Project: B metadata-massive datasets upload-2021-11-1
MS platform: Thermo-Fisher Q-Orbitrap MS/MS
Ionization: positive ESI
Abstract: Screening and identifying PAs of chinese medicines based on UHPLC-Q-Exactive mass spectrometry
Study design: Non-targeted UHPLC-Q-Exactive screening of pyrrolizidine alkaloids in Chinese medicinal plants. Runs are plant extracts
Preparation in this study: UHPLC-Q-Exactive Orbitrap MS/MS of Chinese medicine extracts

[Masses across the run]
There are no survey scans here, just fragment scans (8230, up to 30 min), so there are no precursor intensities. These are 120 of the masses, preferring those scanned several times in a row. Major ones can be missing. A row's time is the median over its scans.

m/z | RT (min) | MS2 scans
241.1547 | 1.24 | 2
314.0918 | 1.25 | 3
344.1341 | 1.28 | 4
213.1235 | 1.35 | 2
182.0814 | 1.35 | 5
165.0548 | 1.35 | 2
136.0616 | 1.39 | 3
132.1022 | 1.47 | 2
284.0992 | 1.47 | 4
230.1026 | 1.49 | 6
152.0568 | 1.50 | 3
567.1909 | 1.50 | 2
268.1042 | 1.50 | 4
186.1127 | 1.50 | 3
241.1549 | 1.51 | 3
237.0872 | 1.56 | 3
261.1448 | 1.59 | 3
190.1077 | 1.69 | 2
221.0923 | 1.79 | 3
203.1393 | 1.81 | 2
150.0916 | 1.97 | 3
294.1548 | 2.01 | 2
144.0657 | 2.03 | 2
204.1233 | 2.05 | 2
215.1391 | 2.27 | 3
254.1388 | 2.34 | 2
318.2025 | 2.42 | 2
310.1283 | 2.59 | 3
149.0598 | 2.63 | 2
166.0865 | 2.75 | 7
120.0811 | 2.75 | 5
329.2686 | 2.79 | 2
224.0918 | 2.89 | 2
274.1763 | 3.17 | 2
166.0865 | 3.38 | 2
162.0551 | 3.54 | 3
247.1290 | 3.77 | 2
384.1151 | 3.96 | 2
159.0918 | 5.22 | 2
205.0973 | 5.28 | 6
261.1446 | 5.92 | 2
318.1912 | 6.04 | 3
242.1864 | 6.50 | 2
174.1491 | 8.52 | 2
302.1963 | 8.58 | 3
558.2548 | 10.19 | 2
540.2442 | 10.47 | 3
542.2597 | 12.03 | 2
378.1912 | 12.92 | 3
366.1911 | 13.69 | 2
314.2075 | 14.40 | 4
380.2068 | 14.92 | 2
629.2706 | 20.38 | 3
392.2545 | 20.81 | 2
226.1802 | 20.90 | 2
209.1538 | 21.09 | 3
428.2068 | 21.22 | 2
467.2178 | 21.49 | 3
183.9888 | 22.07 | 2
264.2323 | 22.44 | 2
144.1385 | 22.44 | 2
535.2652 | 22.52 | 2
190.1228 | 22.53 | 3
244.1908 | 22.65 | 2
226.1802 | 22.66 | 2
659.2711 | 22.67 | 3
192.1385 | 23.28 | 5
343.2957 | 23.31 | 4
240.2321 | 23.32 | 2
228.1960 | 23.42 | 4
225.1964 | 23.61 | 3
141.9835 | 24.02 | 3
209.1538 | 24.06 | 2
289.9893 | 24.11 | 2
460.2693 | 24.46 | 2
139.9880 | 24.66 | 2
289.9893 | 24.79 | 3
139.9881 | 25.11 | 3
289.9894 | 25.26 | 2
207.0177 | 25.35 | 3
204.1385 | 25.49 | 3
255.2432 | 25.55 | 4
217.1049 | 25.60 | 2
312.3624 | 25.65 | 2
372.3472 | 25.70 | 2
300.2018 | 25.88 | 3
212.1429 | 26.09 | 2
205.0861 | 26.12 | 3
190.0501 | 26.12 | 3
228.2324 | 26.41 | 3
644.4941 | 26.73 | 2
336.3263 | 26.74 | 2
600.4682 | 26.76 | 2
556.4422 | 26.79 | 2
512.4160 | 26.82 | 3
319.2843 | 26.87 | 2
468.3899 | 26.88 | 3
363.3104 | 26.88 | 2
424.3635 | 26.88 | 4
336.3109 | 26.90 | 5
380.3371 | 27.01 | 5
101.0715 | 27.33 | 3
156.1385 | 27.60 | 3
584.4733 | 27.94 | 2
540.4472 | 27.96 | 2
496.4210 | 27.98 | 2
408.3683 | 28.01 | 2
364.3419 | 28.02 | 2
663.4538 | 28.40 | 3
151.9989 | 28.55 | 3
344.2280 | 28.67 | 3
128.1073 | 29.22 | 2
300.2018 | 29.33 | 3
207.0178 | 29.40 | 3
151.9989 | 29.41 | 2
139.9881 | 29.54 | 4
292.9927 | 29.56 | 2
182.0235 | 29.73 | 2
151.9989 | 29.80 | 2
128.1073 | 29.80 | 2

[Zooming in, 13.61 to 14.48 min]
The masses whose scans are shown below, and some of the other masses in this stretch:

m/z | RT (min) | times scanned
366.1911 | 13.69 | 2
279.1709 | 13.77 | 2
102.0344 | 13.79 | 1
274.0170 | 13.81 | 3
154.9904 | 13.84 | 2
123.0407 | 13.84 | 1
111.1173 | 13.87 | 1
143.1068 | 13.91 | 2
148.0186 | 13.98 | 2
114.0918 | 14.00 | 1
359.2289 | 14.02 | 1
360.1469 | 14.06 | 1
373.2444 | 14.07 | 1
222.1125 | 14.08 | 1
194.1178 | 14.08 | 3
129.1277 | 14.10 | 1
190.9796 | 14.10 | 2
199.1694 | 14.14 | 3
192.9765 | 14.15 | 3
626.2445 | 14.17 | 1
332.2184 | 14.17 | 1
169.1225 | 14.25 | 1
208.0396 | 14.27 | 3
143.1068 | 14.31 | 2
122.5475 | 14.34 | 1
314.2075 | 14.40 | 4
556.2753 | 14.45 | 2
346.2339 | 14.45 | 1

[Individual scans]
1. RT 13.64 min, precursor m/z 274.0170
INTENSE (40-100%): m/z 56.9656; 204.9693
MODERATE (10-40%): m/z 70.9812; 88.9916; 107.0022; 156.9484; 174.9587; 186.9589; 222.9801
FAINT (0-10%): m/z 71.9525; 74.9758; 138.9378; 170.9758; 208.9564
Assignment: Reads as inorganic or metal-containing ion.

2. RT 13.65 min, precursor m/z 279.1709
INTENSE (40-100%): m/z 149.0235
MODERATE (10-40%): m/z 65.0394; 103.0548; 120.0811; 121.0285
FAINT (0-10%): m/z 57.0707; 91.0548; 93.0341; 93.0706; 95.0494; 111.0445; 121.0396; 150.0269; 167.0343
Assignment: Ion C15H23N2O3+, likely [M+H]+ of C15H22N2O3; structure open.
Chance of each structure for C15H22N2O3 [M+H]+: H-Leu-Phe-OH, CC(C)CC(N)C(=O)NC(Cc1ccccc1)C(=O)O, p=0.05; H-Phe-Leu-OH, CC(C)CC(NC(=O)C(N)Cc1ccccc1)C(=O)O, p=0.05; not listed, p=0.90
Peak formulas, by exact mass: 149.0235 C8H5O3+; 121.0396 C6H5N2O+; 121.0285 C7H5O2+; 120.0811 C8H10N+; 111.0445 C6H7O2+; 103.0548 C8H7+; 93.0706 C7H9+; 93.0341 C6H5O+; 65.0394 C5H5+; 57.0707 C4H9+

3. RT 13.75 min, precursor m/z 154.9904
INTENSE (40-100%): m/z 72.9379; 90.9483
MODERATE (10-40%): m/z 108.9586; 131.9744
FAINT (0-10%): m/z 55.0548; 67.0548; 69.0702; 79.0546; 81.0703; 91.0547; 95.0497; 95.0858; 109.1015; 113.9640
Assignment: Reads as iron adduct ion (FeC4H7N2O+).

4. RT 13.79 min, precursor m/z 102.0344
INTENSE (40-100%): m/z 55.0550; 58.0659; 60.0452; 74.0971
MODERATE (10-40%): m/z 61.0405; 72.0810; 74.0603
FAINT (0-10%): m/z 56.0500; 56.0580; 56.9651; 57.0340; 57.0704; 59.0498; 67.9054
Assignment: Unassigned.

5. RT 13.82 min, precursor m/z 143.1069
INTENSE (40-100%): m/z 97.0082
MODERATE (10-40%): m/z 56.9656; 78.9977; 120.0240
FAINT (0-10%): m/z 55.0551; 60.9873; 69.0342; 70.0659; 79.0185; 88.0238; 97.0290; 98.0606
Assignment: Tentative composition C8H15O2+. The call may need more than this one scan. Much of the strong signal is not assigned to this ion.

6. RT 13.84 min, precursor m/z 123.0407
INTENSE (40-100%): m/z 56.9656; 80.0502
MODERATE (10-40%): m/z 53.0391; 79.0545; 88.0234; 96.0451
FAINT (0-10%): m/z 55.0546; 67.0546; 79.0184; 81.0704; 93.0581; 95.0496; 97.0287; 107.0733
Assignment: Small ions: 53.0391 C4H5+.

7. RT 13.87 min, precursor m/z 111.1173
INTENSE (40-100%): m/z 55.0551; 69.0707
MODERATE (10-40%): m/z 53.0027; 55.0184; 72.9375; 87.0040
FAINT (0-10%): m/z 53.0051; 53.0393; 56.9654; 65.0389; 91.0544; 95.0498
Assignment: The ion is C8H15+.
Chance of each structure for C8H16O [M+H-H2O]+: Octanal, CCCCCCCC=O, p=0.14; 2-Octanone, CCCCCCC(C)=O, p=0.05; 1-Octen-3-ol, C=CC(O)CCCCC, p=0.04; not listed, p=0.77
Peak formulas, by exact mass: 69.0707 C5H9+ loss of C3H6; 55.0551 C4H7+ loss of C4H8; 53.0393 C4H5+ loss of C4H10

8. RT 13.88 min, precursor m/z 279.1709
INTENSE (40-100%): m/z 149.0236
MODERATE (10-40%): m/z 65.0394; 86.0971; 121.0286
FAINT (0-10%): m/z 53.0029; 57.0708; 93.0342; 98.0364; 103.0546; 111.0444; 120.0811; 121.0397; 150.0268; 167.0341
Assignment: Ion C15H23N2O3+, likely [M+H]+ of C15H22N2O3; structure open.
Chance of each structure for C15H22N2O3 [M+H]+: H-Leu-Phe-OH, CC(C)CC(N)C(=O)NC(Cc1ccccc1)C(=O)O, p=0.05; H-Phe-Leu-OH, CC(C)CC(NC(=O)C(N)Cc1ccccc1)C(=O)O, p=0.05; not listed, p=0.90
Peak formulas, by exact mass: 149.0236 C8H5O3+; 121.0397 C6H5N2O+; 121.0286 C7H5O2+; 120.0811 C8H10N+; 111.0444 C6H7O2+; 93.0342 C6H5O+; 86.0971 C5H12N+; 65.0394 C5H5+; 57.0708 C4H9+

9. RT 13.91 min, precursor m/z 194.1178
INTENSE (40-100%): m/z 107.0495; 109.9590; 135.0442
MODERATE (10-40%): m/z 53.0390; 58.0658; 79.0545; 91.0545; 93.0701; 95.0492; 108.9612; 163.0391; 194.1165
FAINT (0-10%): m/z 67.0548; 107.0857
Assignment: Ion C11H16NO2+, likely [M+H]+ of C11H15NO2; structure open.
Peak formulas, by exact mass: 194.1165 precursor; 135.0442 C8H7O2+ loss of C3H9N; 107.0857 C8H11+ loss of C3H5NO2; 107.0495 C7H7O+ loss of C4H9NO; 95.0492 C6H7O+ loss of C5H9NO; 93.0701 C7H9+; 91.0545 C7H7+; 79.0545 C6H7+; 67.0548 C5H7+; 58.0658 C3H8N+; 53.0390 C4H5+

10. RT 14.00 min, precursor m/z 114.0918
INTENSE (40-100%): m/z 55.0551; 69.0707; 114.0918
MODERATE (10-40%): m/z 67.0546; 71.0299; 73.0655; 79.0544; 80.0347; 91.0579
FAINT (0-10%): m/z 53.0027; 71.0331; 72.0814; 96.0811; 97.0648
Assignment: The ion is C6H12NO+.
Peak formulas, by exact mass: 114.0918 precursor; 97.0648 C6H9O+ loss of NH3; 96.0811 C6H10N+ loss of H2O; 79.0544 C6H7+ loss of H2O + NH3; 73.0655 C4H9O+ loss of C2H3N; 72.0814 C4H10N+ loss of C2H2O; 69.0707 C5H9+ loss of CH3NO; 67.0546 C5H7+ loss of CH5NO; 55.0551 C4H7+ loss of C2H5NO; 53.0027 C3HO+

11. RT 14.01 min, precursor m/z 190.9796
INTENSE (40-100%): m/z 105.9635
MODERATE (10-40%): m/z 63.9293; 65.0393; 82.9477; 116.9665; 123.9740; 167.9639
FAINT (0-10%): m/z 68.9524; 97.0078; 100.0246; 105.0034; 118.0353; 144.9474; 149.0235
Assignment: Reads as calcium adduct ion (CaC3H7N2O3S+).

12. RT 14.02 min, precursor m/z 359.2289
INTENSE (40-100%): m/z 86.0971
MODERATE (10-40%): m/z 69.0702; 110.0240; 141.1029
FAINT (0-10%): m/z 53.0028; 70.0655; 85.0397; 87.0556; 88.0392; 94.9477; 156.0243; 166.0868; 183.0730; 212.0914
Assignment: Tentative composition C16H31N4O5+.
Chance of each structure for C16H30N4O5 [M+H]+: Ile-Leu-Asn, CCC(C)C(N)C(=O)NC(CC(C)C)C(=O)NC(CC(N)=O)C(=O)O, p=0.16; Ile-Asn-Leu, CCC(C)C(N)C(=O)NC(CC(N)=O)C(=O)NC(CC(C)C)C(=O)O, p=0.05; Leu-Asn-Ile, CCC(C)C(NC(=O)C(CC(N)=O)NC(=O)C(N)CC(C)C)C(=O)O, p=0.04; Ile-Asn-Ile, CCC(C)C(N)C(=O)NC(CC(N)=O)C(=O)NC(C(=O)O)C(C)CC, p=0.04; not listed, p=0.71
Peak formulas, by exact mass: 212.0914 C10H14NO4+; 141.1029 C7H13N2O+; 110.0240 C5H4NO2+; 88.0392 C3H6NO2+; 87.0556 C3H7N2O+; 86.0971 C5H12N+; 85.0397 C3H5N2O+; 70.0655 C4H8N+; 69.0702 C5H9+

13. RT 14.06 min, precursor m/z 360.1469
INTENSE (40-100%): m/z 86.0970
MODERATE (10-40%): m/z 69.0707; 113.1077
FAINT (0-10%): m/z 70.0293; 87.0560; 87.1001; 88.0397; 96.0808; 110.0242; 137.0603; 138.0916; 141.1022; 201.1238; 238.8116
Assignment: Small ions: 141.1022 C7H13N2O+, 113.1077 C6H13N2+, 88.0397 C3H6NO2+, 86.0970 C5H12N+. Tentative formulas, best first: C19H23ClN3O2+ 0.12.

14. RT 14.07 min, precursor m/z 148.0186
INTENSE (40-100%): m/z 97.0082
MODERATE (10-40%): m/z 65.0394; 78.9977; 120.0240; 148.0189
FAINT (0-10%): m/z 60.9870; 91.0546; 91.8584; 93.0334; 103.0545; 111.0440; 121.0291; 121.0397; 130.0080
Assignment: Tentative composition C11H2N+. May be an in-source fragment.

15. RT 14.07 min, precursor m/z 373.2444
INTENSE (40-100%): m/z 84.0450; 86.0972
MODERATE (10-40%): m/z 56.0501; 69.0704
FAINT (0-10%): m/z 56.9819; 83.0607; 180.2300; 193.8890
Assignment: Small ions: 84.0450 C4H6NO+, 83.0607 C4H7N2+, 69.0704 C5H9+, 56.0501 C3H6N+.

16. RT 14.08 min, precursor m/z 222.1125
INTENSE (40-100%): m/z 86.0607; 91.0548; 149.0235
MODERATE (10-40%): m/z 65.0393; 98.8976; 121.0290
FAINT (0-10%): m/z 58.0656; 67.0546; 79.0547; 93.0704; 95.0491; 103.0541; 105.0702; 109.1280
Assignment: Ion C12H16NO3+, likely [M+H]+ of C12H15NO3; structure open.
Peak formulas, by exact mass: 149.0235 C8H5O3+ loss of C4H11N; 121.0290 C7H5O2+; 105.0702 C8H9+; 103.0541 C8H7+; 95.0491 C6H7O+; 93.0704 C7H9+; 91.0548 C7H7+; 86.0607 C4H8NO+; 79.0547 C6H7+; 67.0546 C5H7+; 65.0393 C5H5+; 58.0656 C3H8N+

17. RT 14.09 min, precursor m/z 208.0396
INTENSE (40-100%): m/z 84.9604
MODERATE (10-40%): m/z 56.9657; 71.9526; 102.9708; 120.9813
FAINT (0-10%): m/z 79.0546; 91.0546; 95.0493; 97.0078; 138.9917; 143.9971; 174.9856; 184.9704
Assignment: Reads as inorganic or metal-containing ion.

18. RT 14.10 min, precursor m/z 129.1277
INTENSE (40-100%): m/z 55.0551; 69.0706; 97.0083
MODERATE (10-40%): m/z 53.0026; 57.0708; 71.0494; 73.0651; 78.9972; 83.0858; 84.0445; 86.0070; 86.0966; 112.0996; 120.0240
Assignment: Neutral losses: C2H6O to 83.0858, C4H8 to 73.0651. Small ions: 86.0966 C5H12N+, 83.0858 C6H11+, 73.0651 C4H9O+, 71.0494 C4H7O+.

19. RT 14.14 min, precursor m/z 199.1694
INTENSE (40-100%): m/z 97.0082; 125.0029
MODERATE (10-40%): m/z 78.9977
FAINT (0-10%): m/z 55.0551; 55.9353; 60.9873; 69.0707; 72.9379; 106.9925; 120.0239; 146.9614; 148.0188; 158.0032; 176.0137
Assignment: The ion is C12H23O2+. Another ion of the same compound would help confirm this. Much of the strong signal is not assigned to this ion.

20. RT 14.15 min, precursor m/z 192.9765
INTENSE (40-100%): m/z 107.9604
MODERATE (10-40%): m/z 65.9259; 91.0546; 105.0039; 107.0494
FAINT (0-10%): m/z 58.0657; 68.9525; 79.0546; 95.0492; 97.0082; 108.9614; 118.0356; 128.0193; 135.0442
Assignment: Unassigned.

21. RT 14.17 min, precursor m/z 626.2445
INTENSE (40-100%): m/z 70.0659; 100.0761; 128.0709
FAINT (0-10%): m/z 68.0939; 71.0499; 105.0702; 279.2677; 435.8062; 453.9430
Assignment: Small ions: 128.0709 C6H10NO2+, 105.0702 C8H9+, 100.0761 C5H10NO+.

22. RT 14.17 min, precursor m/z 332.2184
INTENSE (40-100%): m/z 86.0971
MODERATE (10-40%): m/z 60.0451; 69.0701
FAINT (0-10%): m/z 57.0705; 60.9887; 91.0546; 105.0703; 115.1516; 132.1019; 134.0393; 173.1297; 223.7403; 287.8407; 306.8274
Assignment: Tentative composition C15H30N3O5+.
Chance of each structure for C15H29N3O5 [M+H]+: Leu-Ser-Ile, CCC(C)C(NC(=O)C(CO)NC(=O)C(N)CC(C)C)C(=O)O, p=0.16; Ser-Ile-Ile, CCC(C)C(NC(=O)C(NC(=O)C(N)CO)C(C)CC)C(=O)O, p=0.09; Ser-Leu-Ile, CCC(C)C(NC(=O)C(CC(C)C)NC(=O)C(N)CO)C(=O)O, p=0.08; Ser-Ile-Leu, CCC(C)C(NC(=O)C(N)CO)C(=O)NC(CC(C)C)C(=O)O, p=0.06; Leu-Ile-Ser, CCC(C)C(NC(=O)C(N)CC(C)C)C(=O)NC(CO)C(=O)O, p=0.06; not listed, p=0.55
Peak formulas, by exact mass: 173.1297 C8H17N2O2+; 132.1019 C6H14NO2+; 86.0971 C5H12N+; 69.0701 C5H9+; 60.0451 C2H6NO+; 57.0705 C4H9+

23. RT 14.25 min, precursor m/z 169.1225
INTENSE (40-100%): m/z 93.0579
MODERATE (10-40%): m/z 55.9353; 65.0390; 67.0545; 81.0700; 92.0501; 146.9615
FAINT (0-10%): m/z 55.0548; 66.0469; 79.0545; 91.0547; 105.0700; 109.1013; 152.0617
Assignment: Ion C10H17O2+, likely [M+H]+ of C10H16O2; structure open. Much of the strong signal is not assigned to this ion.

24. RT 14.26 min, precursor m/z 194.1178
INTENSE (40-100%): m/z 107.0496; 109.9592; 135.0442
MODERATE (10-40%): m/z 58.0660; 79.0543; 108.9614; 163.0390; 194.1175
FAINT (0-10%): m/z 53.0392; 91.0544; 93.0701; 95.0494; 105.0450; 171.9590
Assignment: Ion C11H16NO2+, likely [M+H]+ of C11H15NO2; structure open.
Peak formulas, by exact mass: 194.1175 precursor; 135.0442 C8H7O2+ loss of C3H9N; 107.0496 C7H7O+ loss of C4H9NO; 95.0494 C6H7O+ loss of C5H9NO; 93.0701 C7H9+; 91.0544 C7H7+; 79.0543 C6H7+; 58.0660 C3H8N+; 53.0392 C4H5+

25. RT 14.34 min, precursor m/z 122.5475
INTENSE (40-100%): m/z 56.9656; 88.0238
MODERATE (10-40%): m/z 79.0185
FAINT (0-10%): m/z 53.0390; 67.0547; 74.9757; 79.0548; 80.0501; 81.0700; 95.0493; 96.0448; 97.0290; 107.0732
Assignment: Unassigned.

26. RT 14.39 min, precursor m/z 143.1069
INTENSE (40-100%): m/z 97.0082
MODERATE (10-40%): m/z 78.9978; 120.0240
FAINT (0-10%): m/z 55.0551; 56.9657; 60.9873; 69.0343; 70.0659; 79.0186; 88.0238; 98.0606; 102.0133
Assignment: Tentative composition C8H15O2+. The call may need more than this one scan. Much of the strong signal is not assigned to this ion.

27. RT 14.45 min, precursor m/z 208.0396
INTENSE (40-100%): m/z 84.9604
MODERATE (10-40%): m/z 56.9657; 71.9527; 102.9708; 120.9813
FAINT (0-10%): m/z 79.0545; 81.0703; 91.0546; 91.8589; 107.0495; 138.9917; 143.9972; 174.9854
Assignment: Reads as inorganic or metal-containing ion.

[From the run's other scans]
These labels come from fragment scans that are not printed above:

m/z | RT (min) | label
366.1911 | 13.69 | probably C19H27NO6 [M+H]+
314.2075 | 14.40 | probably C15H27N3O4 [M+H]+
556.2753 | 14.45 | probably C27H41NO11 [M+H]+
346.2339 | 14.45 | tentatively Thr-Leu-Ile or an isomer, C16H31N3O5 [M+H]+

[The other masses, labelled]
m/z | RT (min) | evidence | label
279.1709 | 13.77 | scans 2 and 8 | probably C15H22N2O3 [M+H]+
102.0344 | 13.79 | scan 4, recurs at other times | no label (perhaps background, or a peak's tail)
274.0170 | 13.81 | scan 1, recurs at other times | probably an inorganic or metal-containing ion (perhaps background, or a peak's tail)
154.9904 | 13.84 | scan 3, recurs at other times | probably an iron adduct ion (perhaps background, or a peak's tail)
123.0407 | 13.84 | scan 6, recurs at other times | no label (perhaps background, or a peak's tail)
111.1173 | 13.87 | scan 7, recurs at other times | C8H15+ (perhaps background, or a peak's tail)
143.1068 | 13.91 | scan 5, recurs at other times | tentatively C8H15O2+ (the spectrum may be mixed) (perhaps background, or a peak's tail)
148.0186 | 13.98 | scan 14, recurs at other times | tentatively C11H2N+ (perhaps background, or a peak's tail)
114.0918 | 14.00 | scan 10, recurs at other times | C6H12NO+ (perhaps background, or a peak's tail)
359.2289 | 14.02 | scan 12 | tentatively C16H31N4O5+
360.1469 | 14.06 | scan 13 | no label
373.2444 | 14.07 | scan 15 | no label
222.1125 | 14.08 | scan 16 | probably C12H15NO3 [M+H]+
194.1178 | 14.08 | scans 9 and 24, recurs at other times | probably C11H15NO2 [M+H]+ (perhaps background, or a peak's tail)
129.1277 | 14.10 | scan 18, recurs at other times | no label (perhaps background, or a peak's tail)
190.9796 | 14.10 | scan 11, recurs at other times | probably a calcium adduct ion (perhaps background, or a peak's tail)
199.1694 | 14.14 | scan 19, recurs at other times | probably C12H23O2+ (the spectrum may be mixed) (perhaps background, or a peak's tail)
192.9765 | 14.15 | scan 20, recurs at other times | no label (perhaps background, or a peak's tail)
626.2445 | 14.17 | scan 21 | no label
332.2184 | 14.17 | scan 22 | tentatively C15H30N3O5+
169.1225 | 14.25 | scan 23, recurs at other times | probably C10H16O2 [M+H]+ (the spectrum may be mixed) (perhaps background, or a peak's tail)
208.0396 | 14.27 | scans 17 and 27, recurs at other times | probably an inorganic or metal-containing ion (perhaps background, or a peak's tail)
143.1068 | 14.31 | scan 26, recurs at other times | tentatively C8H15O2+ (the spectrum may be mixed) (perhaps background, or a peak's tail)
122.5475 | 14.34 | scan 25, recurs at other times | no label (perhaps background, or a peak's tail)